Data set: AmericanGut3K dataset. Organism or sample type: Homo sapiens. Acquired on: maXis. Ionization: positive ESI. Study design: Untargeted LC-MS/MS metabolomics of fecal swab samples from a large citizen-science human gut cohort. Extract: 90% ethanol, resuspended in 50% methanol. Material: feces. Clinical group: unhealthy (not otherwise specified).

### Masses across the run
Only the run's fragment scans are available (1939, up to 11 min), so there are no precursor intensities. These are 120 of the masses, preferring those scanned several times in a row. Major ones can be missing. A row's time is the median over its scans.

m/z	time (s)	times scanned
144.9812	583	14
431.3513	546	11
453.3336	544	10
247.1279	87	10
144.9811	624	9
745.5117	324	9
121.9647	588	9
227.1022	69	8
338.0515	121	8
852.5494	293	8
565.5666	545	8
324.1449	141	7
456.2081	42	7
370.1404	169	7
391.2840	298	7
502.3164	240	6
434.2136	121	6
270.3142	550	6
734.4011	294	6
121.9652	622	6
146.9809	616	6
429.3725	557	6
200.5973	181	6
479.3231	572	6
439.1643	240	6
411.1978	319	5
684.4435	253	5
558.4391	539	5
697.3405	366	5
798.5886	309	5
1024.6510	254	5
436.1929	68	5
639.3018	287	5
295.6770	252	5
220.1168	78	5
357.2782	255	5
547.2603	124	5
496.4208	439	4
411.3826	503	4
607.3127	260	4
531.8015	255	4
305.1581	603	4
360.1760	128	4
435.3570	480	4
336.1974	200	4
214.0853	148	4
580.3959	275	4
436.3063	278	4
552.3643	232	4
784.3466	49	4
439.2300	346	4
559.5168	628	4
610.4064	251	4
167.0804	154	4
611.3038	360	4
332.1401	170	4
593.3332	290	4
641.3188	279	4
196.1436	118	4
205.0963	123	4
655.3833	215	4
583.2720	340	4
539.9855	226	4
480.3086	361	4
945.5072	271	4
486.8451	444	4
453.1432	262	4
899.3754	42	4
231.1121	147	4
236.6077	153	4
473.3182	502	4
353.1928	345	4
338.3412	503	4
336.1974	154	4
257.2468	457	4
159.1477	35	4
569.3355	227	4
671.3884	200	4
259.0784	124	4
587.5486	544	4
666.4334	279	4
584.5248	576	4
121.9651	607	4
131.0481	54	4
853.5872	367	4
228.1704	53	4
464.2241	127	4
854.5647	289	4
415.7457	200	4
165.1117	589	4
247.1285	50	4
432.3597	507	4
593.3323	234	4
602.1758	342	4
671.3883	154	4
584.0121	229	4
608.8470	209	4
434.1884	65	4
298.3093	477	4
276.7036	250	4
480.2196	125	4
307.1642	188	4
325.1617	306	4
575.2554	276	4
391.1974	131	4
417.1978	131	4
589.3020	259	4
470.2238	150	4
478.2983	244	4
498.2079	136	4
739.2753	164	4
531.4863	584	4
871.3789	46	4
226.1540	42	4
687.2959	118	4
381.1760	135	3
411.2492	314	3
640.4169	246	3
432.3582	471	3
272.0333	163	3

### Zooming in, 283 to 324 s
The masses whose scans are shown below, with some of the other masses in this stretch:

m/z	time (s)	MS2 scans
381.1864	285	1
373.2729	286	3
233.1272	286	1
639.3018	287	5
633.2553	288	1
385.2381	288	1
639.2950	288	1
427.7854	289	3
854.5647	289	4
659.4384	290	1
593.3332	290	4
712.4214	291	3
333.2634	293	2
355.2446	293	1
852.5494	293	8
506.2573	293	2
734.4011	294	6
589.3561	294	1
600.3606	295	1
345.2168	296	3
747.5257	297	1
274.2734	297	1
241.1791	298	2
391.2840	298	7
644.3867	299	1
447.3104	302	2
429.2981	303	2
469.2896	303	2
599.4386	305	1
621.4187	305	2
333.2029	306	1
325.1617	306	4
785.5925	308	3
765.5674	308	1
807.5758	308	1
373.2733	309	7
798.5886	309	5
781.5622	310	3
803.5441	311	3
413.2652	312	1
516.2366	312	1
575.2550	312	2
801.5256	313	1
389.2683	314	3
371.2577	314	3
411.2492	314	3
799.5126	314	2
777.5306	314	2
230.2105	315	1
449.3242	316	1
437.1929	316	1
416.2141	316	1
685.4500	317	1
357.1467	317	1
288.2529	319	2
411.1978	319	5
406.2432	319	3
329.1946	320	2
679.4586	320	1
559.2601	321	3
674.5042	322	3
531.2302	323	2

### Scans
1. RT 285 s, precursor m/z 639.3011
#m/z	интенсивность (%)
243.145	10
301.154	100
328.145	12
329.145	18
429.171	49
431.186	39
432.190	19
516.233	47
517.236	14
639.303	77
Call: Formula: undetermined. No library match.

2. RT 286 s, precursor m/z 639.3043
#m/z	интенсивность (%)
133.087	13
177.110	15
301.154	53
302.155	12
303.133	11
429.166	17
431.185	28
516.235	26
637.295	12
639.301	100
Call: Formula: undetermined. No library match.

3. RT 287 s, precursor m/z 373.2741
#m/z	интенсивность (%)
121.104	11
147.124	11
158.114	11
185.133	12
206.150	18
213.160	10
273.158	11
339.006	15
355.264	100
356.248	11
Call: Mass differences fit NH3 to 356.248, H2O to 355.264. Low-mass fragments fit 147.124 C5H15N4O+. Formula: undetermined. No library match.

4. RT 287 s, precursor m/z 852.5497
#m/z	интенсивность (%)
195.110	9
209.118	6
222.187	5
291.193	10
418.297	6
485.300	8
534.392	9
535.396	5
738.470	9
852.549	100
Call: Tentative composition C48H79NNaO10+. Another ion of the same compound would help confirm this.
Peaks:
485.300 = C31H42NaO3+
852.549 = precursor

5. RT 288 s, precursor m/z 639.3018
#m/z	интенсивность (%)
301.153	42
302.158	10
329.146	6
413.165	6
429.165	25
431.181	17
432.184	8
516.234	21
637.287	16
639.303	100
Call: Formula: undetermined. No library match.

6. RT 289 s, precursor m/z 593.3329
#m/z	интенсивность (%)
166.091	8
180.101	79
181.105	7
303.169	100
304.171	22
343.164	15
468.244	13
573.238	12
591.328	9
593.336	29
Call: Ion C33H45N4O6+, likely [M+H]+ of C33H44N4O6; structure open.
Possible structures for C33H44N4O6 [M+H]+ (probability):
46% Urobilinogen, CCC1=C(C)C(Cc2[nH]c(Cc3[nH]c(CC4NC(=O)C(C)=C4CC)c(C)c3CCC(=O)O)c(CCC(=O)O)c2C)NC1=O
6% CCC1=C(C)C(Cc2[nH]c(Cc3[nH]c(CC4NC(=O)C(CC)=C4C)c(C)c3CCC(=O)O)c(CCC(=O)O)c2C)NC1=O
4% CCC1=C(C)C(Cc2[nH]c(Cc3[nH]c(C=C4NC(=O)C(C)C4CC)c(C)c3CCC(=O)O)c(CCC(=O)O)c2C)NC1=O
3% CC=C1C(=O)NC(Cc2[nH]c(Cc3[nH]c(C=C4NC(=O)C(C)C4CC)c(C)c3CCC(=O)O)c(CCC(=O)O)c2C)C1C
41% not listed
Peaks:
180.101 = C10H14NO2+
303.169 = C17H23N2O3+
343.164 = C19H23N2O4+
468.244 = C26H34N3O5+ loss of C7H11NO
593.336 = precursor

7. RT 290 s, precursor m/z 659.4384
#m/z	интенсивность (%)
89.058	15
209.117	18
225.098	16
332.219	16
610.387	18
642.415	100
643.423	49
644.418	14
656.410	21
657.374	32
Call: Low-mass fragments fit 89.058 C4H9O2+. Formula: undetermined. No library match.

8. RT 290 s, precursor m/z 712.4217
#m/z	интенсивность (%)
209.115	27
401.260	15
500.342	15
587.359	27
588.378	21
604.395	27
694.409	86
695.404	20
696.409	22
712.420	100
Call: Mass differences fit H2O to 694.409. Formula: undetermined. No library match.

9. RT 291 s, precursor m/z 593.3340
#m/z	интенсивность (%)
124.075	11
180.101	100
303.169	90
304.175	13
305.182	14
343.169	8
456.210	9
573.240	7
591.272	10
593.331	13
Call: [M+H]+ of C33H44N4O6; best candidate, uncertain: Urobilinogen, CCC1=C(C)C(Cc2[nH]c(Cc3[nH]c(CC4NC(=O)C(C)=C4CC)c(C)c3CCC(=O)O)c(CCC(=O)O)c2C)NC1=O.
Possible structures for C33H44N4O6 [M+H]+ (probability):
59% Urobilinogen, CCC1=C(C)C(Cc2[nH]c(Cc3[nH]c(CC4NC(=O)C(C)=C4CC)c(C)c3CCC(=O)O)c(CCC(=O)O)c2C)NC1=O
6% CCC1=C(C)C(Cc2[nH]c(Cc3[nH]c(CC4NC(=O)C(CC)=C4C)c(C)c3CCC(=O)O)c(CCC(=O)O)c2C)NC1=O
35% not listed
Peaks:
124.075 = C7H10NO+
180.101 = C10H14NO2+
303.169 = C17H23N2O3+
343.169 = C24H23O2+
456.210 = C24H30N3O6+ loss of C9H15N
593.331 = precursor

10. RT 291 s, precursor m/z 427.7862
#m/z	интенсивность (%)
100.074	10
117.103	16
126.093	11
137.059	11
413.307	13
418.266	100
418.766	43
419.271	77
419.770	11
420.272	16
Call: Low-mass fragments fit 117.103 C5H13N2O+. Formula: undetermined. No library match.

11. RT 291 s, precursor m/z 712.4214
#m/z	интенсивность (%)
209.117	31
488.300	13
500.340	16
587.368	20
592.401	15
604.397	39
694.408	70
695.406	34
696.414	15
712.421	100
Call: Mass differences fit H2O to 694.408. Tentative formulas, best first: C42H59NNaO7+, score 0.10. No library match.

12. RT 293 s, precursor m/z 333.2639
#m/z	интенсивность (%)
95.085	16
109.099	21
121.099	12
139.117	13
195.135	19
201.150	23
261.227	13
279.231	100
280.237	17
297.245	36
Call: Ion formula C18H37O5+; adduct and structure open. A better scan would help confirm this.

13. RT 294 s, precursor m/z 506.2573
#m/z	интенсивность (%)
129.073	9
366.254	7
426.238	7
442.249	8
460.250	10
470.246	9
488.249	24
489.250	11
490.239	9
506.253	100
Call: Mass differences fit CH2O2 to 460.250. Formula: undetermined. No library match.

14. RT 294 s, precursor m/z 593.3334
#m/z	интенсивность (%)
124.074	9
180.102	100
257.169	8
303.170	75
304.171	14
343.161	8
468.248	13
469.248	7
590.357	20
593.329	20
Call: [M+H]+ of C33H44N4O6; best candidate, uncertain: Urobilinogen, CCC1=C(C)C(Cc2[nH]c(Cc3[nH]c(CC4NC(=O)C(C)=C4CC)c(C)c3CCC(=O)O)c(CCC(=O)O)c2C)NC1=O. Class: Tetrapyrroles and derivatives.
Possible structures for C33H44N4O6 [M+H]+ (probability):
61% Urobilinogen, CCC1=C(C)C(Cc2[nH]c(Cc3[nH]c(CC4NC(=O)C(C)=C4CC)c(C)c3CCC(=O)O)c(CCC(=O)O)c2C)NC1=O
6% CCC1=C(C)C(Cc2[nH]c(Cc3[nH]c(CC4NC(=O)C(CC)=C4C)c(C)c3CCC(=O)O)c(CCC(=O)O)c2C)NC1=O
33% not listed
Peaks:
124.074 = C7H10NO+
180.102 = C10H14NO2+
303.170 = C17H23N2O3+
469.248 = C30H33N2O3+
593.329 = precursor

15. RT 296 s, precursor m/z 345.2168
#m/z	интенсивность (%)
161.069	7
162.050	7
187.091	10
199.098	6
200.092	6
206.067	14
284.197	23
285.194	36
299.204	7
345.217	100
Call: Ion C20H29N2O3+, likely [M+H]+ of C20H28N2O3; structure open.
Peaks:
161.069 = C9H9N2O+ loss of C11H20O2
284.197 = C19H26NO+ loss of CH3NO2
285.194 = C18H25N2O+ loss of C2H4O2
345.217 = precursor

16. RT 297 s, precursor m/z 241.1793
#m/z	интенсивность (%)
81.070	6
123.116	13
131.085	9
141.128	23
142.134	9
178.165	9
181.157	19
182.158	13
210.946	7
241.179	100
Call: Ion formula C14H25O3+; adduct and structure open. A better scan would help confirm this.

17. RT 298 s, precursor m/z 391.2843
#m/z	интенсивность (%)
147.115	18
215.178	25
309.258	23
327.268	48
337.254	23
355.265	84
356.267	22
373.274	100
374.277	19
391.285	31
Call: [M+H]+ of C24H38O4; best candidate, uncertain: 12-Ketolithocholic acid, CC(CCC(=O)O)C1CCC2C3CCC4CC(O)CCC4(C)C3CC(=O)C12C.
Possible structures for C24H38O4 [M+H]+ (probability):
59% 12-Ketolithocholic acid, CC(CCC(=O)O)C1CCC2C3CCC4CC(O)CCC4(C)C3CC(=O)C12C
7% CC(CCC(=O)O)C1CCC2C3CCC4CCCCC4(C)C3C(=O)C(O)C12C
4% 3beta-Hydroxy-11-oxo-5beta-cholan-24-oic Acid, CC(CCC(=O)O)C1CCC2C3CCC4CC(O)CCC4(C)C3C(=O)CC12C
4% 3a,7k-chenodeoxy-cholic-acid, CC(CCC(=O)O)C1CCC2C3C(=O)CC4CC(O)CCC4(C)C3CCC12C
4% 7beta-Hydroxy-12-oxo-5beta-cholan-24-oic Acid, CC(CCC(=O)O)C1CCC2C3C(O)CC4CCCCC4(C)C3CC(=O)C12C
22% not listed
Peaks:
147.115 = C11H15+
215.178 = C16H23+ loss of C8H16O4
309.258 = C23H33+
327.268 = C23H35O+ loss of CH2O2 + H2O
373.274 = C24H37O3+ loss of H2O
391.285 = precursor

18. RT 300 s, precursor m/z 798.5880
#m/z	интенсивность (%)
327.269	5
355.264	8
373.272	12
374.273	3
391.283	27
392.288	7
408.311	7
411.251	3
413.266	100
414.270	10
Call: Tentative composition C48H80NO8+. Another ion of the same compound would help confirm this.
Peaks:
327.269 = C23H35O+
355.264 = C24H35O2+
373.272 = C24H37O3+
391.283 = C24H39O4+
408.311 = C24H42NO4+
413.266 = C26H37O4+

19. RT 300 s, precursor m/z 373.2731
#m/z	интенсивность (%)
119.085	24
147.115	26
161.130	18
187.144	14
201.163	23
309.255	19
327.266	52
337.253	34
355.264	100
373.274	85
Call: Ion formula C24H37O3+; adduct and structure open.
Peaks:
119.085 = C9H11+
147.115 = C11H15+
161.130 = C12H17+
201.163 = C15H21+ loss of C9H16O3
309.255 = C23H33+ loss of CH2O2 + H2O
327.266 = C23H35O+ loss of CH2O2
337.253 = C24H33O+ loss of 2 H2O
373.274 = precursor

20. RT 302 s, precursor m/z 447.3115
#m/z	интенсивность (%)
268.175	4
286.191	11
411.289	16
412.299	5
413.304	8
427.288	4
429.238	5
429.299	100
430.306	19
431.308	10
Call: Tentative composition C27H43O5+. A better scan would help confirm this.
Possible structures for C27H42O5 [M+H]+ (probability):
12% CC(CCC(=O)O)C1CCC2(C)C3C(=O)CC4C(C)(C)C(O)CCC4(C)C3C(=O)CC12C
3% CC1CCC2(OC1)OC1CC3C4CCC5CC(O)CCC5(C)C4C(=O)C(O)C3(C)C1C2C
85% not listed
Peaks:
411.289 = C27H39O3+ loss of 2 H2O
429.299 = C27H41O4+ loss of H2O

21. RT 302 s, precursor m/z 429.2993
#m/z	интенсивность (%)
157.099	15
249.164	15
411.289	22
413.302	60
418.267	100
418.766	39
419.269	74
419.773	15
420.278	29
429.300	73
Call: Tentative composition C27H41O4+. A better scan would help confirm this. Some main peaks are unassigned, so the spectrum may be mixed.

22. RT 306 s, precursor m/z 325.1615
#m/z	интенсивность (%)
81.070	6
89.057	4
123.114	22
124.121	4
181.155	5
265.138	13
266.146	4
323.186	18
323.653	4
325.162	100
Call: Tentative composition C15H26NaO6+.

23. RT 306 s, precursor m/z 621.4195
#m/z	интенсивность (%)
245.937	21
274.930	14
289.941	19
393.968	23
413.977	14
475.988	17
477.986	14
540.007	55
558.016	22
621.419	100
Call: Tentative composition C30H62NaO11+. Another ion of the same compound would help confirm this. Some main peaks are unassigned, so the spectrum may be mixed.

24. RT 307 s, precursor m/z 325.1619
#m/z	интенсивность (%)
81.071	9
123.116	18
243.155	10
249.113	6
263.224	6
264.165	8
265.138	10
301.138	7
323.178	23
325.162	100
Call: Tentative composition C15H26NaO6+. A better scan would help confirm this.

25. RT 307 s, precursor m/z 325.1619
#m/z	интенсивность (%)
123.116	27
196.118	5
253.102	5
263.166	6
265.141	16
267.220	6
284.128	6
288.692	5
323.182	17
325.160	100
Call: Tentative composition C15H26NaO6+. A better scan would help confirm this.

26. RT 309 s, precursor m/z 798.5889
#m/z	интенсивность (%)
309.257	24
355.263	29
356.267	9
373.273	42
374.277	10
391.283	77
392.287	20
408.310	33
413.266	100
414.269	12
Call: Tentative composition C48H80NO8+. Another ion of the same compound would help confirm this.
Peaks:
309.257 = C23H33+
355.263 = C24H35O2+
373.273 = C24H37O3+
391.283 = C24H39O4+
408.310 = C24H42NO4+
413.266 = C26H37O4+

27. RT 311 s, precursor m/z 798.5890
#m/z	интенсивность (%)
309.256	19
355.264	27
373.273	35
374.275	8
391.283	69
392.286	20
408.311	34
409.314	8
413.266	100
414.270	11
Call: Tentative composition C48H80NO8+. Another ion of the same compound would help confirm this.
Peaks:
309.256 = C23H33+
355.264 = C24H35O2+
373.273 = C24H37O3+
391.283 = C24H39O4+
408.311 = C24H42NO4+
413.266 = C26H37O4+

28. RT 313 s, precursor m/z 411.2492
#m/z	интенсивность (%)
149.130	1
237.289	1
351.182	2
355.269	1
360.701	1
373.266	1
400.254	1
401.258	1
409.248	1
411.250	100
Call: Tentative composition C24H36NaO4+. A better scan would help confirm this.

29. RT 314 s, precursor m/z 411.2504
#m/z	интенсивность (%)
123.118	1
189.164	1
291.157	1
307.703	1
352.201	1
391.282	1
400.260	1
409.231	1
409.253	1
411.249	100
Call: Tentative composition C24H36NaO4+. A better scan would help confirm this.

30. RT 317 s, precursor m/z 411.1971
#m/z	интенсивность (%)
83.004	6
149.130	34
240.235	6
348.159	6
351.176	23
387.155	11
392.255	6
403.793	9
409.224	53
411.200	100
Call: Tentative composition C19H32NaO8+. A better scan would help confirm this.

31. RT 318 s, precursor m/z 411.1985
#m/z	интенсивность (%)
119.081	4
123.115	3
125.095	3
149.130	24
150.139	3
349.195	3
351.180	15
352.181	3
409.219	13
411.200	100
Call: Ion C19H32NaO8+, likely [M+Na]+ of C19H32O8; structure open. A better scan would help confirm this.
Peaks:
123.115 = C9H15+
125.095 = C8H13O+
349.195 = C18H30NaO5+ loss of CH2O3
351.180 = C19H27O6+
411.200 = precursor

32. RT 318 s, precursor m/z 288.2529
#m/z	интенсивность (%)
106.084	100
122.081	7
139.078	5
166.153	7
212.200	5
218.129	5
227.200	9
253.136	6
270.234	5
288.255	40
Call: Tentatively Lauryl diethanolamide, CCCCCCCCCCCC(=O)N(CCO)CCO or a related isomer (C16H33NO3, [M+H]+).
Possible structures for C16H33NO3 [M+H]+ (probability):
33% Lauryl diethanolamide, CCCCCCCCCCCC(=O)N(CCO)CCO
67% not listed
Peaks:
106.084 = C4H12NO2+ loss of C12H22O
122.081 = C4H12NO3+ loss of C12H22
212.200 = C13H26NO+ loss of C3H8O2
227.200 = C14H27O2+ loss of C2H7NO

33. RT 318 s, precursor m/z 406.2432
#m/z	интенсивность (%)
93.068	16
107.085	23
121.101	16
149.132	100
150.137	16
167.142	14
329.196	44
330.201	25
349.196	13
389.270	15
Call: Comes out with scan 31, and the two masses fit one molecule, C19H32O8, as [M+Na]+ there and [M+NH4]+ here. So this ion is probably C19H36NO8+.
Peaks:
93.068 = C7H9+
107.085 = C8H11+
121.101 = C9H13+
149.132 = C11H17+
167.142 = C11H19O+
329.196 = C17H29O6+ loss of C2H7NO2

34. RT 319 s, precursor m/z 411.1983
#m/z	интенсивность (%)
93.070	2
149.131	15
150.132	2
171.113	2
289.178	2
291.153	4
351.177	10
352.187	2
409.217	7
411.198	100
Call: Tentative composition C19H32NaO8+. A better scan would help confirm this.
Peaks:
93.070 = C7H9+
149.131 = C11H17+
291.153 = C15H24NaO4+ loss of C4H8O4
351.177 = C17H28NaO6+ loss of C2H4O2
411.198 = precursor

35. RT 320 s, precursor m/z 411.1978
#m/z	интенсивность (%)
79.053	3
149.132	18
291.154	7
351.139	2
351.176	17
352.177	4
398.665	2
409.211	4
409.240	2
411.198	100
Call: Tentative composition C19H32NaO8+.
Peaks:
79.053 = C6H7+
149.132 = C11H17+
291.154 = C15H24NaO4+ loss of C4H8O4
351.139 = C16H24NaO7+ loss of C3H8O
351.176 = C17H28NaO6+ loss of C2H4O2
411.198 = precursor

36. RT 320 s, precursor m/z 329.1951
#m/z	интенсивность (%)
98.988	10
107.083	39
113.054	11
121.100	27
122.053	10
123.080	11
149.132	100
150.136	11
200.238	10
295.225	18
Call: Tentative composition C17H29O6+.
Peaks:
121.100 = C9H13+
123.080 = C8H11O+
149.132 = C11H17+ loss of C6H12O6

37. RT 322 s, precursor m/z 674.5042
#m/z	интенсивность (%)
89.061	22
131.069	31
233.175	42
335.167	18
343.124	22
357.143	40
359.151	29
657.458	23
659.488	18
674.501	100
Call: Tentative composition C33H72NO12+. A better scan would help confirm this.

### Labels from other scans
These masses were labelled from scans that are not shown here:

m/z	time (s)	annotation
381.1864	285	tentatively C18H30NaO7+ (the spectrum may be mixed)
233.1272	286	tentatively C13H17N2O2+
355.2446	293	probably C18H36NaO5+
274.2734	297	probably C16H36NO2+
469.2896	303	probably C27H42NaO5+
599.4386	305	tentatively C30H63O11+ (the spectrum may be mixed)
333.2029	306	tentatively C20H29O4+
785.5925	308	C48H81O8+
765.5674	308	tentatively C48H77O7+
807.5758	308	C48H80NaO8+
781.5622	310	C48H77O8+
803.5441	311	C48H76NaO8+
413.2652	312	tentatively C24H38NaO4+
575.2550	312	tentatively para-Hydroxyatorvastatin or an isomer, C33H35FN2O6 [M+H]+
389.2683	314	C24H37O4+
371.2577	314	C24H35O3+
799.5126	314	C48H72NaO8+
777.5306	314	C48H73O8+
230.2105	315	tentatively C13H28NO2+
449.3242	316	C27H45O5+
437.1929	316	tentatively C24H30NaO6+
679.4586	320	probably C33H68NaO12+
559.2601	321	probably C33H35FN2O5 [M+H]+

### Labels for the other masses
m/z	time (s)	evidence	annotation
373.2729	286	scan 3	unassigned
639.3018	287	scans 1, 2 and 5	unassigned
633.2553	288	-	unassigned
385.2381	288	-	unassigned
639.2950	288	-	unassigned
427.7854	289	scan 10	unassigned
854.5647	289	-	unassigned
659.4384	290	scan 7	unassigned
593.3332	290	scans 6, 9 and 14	tentatively Urobilinogen, C33H44N4O6 [M+H]+
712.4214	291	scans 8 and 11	unassigned
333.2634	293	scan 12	probably C18H37O5+
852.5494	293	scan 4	tentatively C48H79NNaO10+
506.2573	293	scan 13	unassigned
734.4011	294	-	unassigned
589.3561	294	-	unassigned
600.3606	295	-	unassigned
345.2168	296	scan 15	probably C20H28N2O3 [M+H]+
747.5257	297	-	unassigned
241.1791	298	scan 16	probably C14H25O3+
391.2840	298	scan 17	tentatively 12-Ketolithocholic acid, C24H38O4 [M+H]+
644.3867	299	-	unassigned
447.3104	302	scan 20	tentatively C27H43O5+
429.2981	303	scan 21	tentatively C27H41O4+ (the spectrum may be mixed)
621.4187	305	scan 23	tentatively C30H62NaO11+ (the spectrum may be mixed)
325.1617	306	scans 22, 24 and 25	tentatively C15H26NaO6+
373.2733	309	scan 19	C24H37O3+
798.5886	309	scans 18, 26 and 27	tentatively C48H80NO8+
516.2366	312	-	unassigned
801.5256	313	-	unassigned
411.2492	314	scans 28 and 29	tentatively C24H36NaO4+
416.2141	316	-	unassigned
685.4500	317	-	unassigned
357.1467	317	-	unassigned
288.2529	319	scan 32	tentatively Lauryl diethanolamide or an isomer, C16H33NO3 [M+H]+, usually a lab contaminant
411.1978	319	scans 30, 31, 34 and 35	probably C19H32O8 [M+Na]+
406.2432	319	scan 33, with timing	probably [M+NH4]+ of the molecule that gives 411.1978 (C19H32O8)
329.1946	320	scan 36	tentatively C17H29O6+
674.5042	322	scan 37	tentatively C33H72NO12+
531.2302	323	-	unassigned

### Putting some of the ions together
- At 319 s, 2 masses probably come from one molecule, C19H32O8: 411.1978 [M+Na]+ and 406.2432 [M+NH4]+.